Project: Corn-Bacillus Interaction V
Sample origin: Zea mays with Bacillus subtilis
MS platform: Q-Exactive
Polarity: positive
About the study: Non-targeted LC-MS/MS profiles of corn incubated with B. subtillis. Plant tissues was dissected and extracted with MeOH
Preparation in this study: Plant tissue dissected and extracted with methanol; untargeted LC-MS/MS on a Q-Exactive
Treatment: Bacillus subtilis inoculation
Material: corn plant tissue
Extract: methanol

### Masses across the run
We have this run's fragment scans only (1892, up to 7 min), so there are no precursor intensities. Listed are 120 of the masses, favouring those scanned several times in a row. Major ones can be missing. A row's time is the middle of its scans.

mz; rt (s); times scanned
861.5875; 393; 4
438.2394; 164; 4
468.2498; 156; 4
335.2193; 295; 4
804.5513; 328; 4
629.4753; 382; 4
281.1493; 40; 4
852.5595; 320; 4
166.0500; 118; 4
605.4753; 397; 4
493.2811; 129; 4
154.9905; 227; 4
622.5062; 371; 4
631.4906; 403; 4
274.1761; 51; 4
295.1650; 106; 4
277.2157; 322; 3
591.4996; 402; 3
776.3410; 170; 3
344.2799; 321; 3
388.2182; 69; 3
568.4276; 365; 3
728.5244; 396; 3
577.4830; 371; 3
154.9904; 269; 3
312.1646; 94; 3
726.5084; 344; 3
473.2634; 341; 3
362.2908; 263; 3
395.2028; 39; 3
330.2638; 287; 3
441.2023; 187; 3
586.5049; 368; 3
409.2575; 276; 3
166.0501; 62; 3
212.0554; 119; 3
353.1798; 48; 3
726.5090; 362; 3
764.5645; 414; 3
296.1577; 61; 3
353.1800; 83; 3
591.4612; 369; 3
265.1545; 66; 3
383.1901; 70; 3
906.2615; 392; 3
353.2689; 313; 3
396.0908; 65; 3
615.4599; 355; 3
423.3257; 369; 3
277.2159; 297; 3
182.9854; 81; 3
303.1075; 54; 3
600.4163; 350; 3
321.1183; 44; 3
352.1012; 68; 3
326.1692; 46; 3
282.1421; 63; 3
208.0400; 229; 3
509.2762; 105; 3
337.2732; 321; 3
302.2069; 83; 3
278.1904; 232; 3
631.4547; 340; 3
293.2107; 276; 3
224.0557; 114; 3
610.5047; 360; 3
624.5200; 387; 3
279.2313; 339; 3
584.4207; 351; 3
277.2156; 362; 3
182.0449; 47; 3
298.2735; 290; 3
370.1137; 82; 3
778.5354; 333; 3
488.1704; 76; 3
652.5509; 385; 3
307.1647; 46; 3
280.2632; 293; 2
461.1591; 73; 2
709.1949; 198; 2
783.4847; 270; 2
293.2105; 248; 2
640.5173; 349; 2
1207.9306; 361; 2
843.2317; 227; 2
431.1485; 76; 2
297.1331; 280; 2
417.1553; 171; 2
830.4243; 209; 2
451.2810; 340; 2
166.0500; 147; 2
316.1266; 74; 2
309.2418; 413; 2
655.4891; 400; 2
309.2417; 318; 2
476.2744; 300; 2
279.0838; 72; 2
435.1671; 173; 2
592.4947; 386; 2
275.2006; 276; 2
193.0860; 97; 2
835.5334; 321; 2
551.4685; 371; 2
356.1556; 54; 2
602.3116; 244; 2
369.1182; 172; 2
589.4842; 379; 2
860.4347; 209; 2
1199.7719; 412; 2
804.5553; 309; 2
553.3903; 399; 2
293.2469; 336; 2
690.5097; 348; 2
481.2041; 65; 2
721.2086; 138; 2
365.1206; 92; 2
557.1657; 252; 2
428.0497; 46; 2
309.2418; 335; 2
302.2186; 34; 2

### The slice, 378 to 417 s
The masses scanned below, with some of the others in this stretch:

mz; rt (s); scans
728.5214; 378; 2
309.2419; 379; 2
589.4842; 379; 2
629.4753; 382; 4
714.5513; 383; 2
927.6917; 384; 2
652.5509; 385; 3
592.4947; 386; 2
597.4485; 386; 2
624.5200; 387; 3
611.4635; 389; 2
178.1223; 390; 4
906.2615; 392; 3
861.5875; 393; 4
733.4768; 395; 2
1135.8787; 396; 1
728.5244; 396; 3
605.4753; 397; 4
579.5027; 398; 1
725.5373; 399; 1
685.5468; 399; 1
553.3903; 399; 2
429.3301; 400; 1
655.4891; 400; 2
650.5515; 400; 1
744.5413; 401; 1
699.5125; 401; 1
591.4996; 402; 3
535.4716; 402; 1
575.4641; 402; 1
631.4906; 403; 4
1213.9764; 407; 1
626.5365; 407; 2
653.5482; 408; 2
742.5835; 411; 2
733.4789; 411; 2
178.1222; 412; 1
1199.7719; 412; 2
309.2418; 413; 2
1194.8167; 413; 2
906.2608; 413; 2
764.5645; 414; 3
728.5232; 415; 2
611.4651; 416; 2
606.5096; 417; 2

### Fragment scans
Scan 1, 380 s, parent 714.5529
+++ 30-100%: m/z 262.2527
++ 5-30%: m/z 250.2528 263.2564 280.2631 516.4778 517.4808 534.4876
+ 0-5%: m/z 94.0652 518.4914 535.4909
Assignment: A weak lead: HexCer 34:2;O3, C40H75NO9, [M+H]+.
Annotated peaks:
  94.0652: C6H8N+
  250.2528: C17H32N+
  262.2527: C18H32N+
  280.2631: C18H34NO+
  516.4778: C34H62NO2+
  518.4914: C34H64NO2+
  534.4876: C34H64NO3+

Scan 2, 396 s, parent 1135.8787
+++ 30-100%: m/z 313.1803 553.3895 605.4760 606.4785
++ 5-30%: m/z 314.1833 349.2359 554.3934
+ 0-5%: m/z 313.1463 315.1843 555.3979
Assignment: Tentative composition C69H120N2O8P+. Much of the strong signal is not assigned to this ion.

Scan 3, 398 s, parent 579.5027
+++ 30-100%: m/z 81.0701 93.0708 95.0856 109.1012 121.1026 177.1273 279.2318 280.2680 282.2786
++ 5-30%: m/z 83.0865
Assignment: Tentative composition C36H67O5+.
Annotated peaks:
  81.0701: C6H9+
  83.0865: C6H11+
  93.0708: C7H9+
  95.0856: C7H11+
  109.1012: C8H13+
  177.1273: C12H17O+
  279.2318: C18H31O2+

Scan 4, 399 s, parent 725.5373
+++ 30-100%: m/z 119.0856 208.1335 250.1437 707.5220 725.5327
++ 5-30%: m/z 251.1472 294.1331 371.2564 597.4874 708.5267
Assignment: By mass alone: 119.0856 C9H11+. No confident formula. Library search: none.

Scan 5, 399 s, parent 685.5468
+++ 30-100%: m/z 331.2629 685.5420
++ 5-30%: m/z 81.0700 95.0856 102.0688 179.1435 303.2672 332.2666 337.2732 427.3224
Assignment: By mass alone: 95.0856 C7H11+, 81.0700 C6H9+. No confident formula. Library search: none.

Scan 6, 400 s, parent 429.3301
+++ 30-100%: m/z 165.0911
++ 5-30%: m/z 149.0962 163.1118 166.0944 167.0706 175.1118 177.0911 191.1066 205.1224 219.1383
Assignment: Formula candidates: C23H45N2O5+, score 0.14. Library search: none.

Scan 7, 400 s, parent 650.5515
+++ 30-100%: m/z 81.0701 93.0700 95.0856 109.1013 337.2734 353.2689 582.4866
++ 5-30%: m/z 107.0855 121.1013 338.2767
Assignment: Neutral losses: C5H8 to 582.4866. Formula candidates: C43H72NO3+, score 0.57. Assuming C43H72NO3+: assigned ions: 582.4866 C38H64NO3+, 337.2734 C21H37O3+, 121.1013 C9H13+, 109.1013 C8H13+, 107.0855 C8H11+, 95.0856 C7H11+, 93.0700 C7H9+, 81.0701 C6H9+. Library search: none.

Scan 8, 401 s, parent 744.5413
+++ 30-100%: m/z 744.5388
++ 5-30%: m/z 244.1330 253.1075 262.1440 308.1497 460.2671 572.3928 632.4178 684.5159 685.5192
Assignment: No confident formula. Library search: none.

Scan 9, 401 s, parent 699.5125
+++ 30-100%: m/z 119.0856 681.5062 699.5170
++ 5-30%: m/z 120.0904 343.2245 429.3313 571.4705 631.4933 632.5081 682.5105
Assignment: By mass alone: 119.0856 C9H11+. No confident formula. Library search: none.

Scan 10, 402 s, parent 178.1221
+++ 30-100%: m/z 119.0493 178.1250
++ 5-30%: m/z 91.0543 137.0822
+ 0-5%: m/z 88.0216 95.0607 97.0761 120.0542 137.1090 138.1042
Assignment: Neutral losses: C3H9N to 119.0493. Formula candidates: C11H16NO+, score 0.62. The first would be C11H15NO as [M+H]+. Assuming C11H16NO+: fragments: 119.0493 C8H7O+, 91.0543 C7H7+. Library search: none.

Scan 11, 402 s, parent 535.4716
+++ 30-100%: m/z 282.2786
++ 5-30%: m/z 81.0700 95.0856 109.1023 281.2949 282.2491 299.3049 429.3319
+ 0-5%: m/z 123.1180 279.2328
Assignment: Tentative composition C34H63O4+. This scan alone may not settle the call. Much of the strong signal is not assigned to this ion.

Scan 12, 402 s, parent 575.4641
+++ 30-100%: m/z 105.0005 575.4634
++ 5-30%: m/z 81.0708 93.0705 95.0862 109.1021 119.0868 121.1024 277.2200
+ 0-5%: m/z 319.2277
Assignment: Tentative composition C34H64NaO5+. Another ion of the same compound would help confirm this.

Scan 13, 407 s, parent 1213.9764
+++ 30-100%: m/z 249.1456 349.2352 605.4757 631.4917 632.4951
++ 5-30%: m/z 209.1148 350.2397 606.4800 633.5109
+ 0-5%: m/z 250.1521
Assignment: Composition C74H133O12+; not identified further. Another ion of the same compound would help confirm this. Much of the strong signal is not assigned to this ion.

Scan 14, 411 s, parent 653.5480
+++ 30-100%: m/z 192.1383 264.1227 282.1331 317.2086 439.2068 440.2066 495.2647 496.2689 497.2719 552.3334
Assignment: No confident formula. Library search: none.

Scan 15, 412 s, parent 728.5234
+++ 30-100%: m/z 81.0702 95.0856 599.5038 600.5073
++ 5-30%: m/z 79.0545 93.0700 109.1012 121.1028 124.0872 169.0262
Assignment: Likely CCCCCC=CCC=CCCCCCCCC(=O)OCC(COP(=O)(O)OC)OC(=O)CCCCCCCC=CCC=CCCCCC or a close isomer (C40H71O8P, [M+NH4]+).
Annotated peaks:
  79.0545: C6H7+
  81.0702: C6H9+
  93.0700: C7H9+
  95.0856: C7H11+
  109.1012: C8H13+
  169.0262: C4H10O5P+
  599.5038: C39H67O4+

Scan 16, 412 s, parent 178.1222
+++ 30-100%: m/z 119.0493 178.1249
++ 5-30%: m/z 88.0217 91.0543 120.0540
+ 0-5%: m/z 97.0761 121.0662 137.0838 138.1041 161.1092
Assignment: Neutral losses: C3H9N to 119.0493. Formula candidates: C11H16NO+, score 0.70. The first would be C11H15NO as [M+H]+. Assuming C11H16NO+: assigned product ions: 119.0493 C8H7O+, 91.0543 C7H7+. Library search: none.

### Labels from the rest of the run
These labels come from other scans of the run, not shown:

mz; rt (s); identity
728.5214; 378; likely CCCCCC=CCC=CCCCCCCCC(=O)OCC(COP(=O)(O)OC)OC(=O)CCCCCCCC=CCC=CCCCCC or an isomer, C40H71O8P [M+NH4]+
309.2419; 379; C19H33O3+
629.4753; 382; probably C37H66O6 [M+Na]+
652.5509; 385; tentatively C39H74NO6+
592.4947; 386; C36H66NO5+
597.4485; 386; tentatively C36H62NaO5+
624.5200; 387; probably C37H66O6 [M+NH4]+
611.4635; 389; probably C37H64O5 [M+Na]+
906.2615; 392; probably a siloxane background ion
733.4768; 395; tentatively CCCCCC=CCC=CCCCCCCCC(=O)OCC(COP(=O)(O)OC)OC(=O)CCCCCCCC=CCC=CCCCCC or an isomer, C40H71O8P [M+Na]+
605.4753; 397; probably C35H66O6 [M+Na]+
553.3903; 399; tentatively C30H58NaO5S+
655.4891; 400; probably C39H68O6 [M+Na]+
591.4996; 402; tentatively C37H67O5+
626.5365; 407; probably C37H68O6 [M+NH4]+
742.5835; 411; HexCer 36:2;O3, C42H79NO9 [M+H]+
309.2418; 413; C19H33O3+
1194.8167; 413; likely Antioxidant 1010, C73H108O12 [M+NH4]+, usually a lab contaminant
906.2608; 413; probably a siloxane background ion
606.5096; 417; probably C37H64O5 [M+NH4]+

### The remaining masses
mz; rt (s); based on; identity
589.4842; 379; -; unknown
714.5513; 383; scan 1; tentatively HexCer 34:2;O3, C40H75NO9 [M+H]+
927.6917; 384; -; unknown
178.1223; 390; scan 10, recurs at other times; unknown (perhaps background, or a peak's tail)
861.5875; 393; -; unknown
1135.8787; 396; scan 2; tentatively C69H120N2O8P+ (the spectrum may be mixed)
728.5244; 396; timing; probably [M+NH4]+ of the molecule that gives 733.4768 (C40H71O8P)
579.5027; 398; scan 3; tentatively C36H67O5+
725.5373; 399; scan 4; unknown
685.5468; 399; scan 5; unknown
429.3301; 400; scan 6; unknown
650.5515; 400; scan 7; unknown
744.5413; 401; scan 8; unknown
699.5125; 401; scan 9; unknown
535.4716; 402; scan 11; tentatively C34H63O4+ (the spectrum may be mixed)
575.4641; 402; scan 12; tentatively C34H64NaO5+
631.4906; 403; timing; probably [M+Na]+ of the molecule that gives 626.5365 (C37H68O6)
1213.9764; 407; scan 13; probably C74H133O12+ (the spectrum may be mixed)
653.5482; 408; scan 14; unknown
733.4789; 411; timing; probably [M+Na]+ of the molecule that gives 728.5232 (C40H71O8P)
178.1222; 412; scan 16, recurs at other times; unknown (perhaps background, or a peak's tail)
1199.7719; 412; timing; probably [M+Na]+ of the molecule that gives 1194.8167 (likely Antioxidant 1010), usually a lab contaminant
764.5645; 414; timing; probably [M+Na]+ of the molecule that gives 742.5835 (HexCer 36:2;O3)
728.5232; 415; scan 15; likely CCCCCC=CCC=CCCCCCCCC(=O)OCC(COP(=O)(O)OC)OC(=O)CCCCCCCC=CCC=CCCCCC or an isomer, C40H71O8P [M+NH4]+
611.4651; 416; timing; probably [M+Na]+ of the molecule that gives 606.5096 (C37H64O5)

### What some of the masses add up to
- At 395 s, 2 masses probably come from one molecule, tentatively CCCCCC=CCC=CCCCCCCCC(=O)OCC(COP(=O)(O)OC)OC(=O)CCCCCCCC=CCC=CCCCCC or an isomer (C40H71O8P): 733.4768 [M+Na]+ and 728.5244 [M+NH4]+.
- At 407 s, 2 masses probably come from one molecule, C37H68O6: 626.5365 [M+NH4]+ and 631.4906 [M+Na]+.
- At 411 s, 2 masses probably come from one molecule, HexCer 36:2;O3 (C42H79NO9): 742.5835 [M+H]+ and 764.5645 [M+Na]+.
- At 413 s, 2 masses probably come from one molecule, likely Antioxidant 1010 (C73H108O12), usually a lab contaminant: 1194.8167 [M+NH4]+ and 1199.7719 [M+Na]+.
- At 415 s, 2 masses probably come from one molecule, likely CCCCCC=CCC=CCCCCCCCC(=O)OCC(COP(=O)(O)OC)OC(=O)CCCCCCCC=CCC=CCCCCC or an isomer (C40H71O8P): 728.5232 [M+NH4]+ and 733.4789 [M+Na]+.
- At 417 s, 2 masses probably come from one molecule, C37H64O5: 606.5096 [M+NH4]+ and 611.4651 [M+Na]+.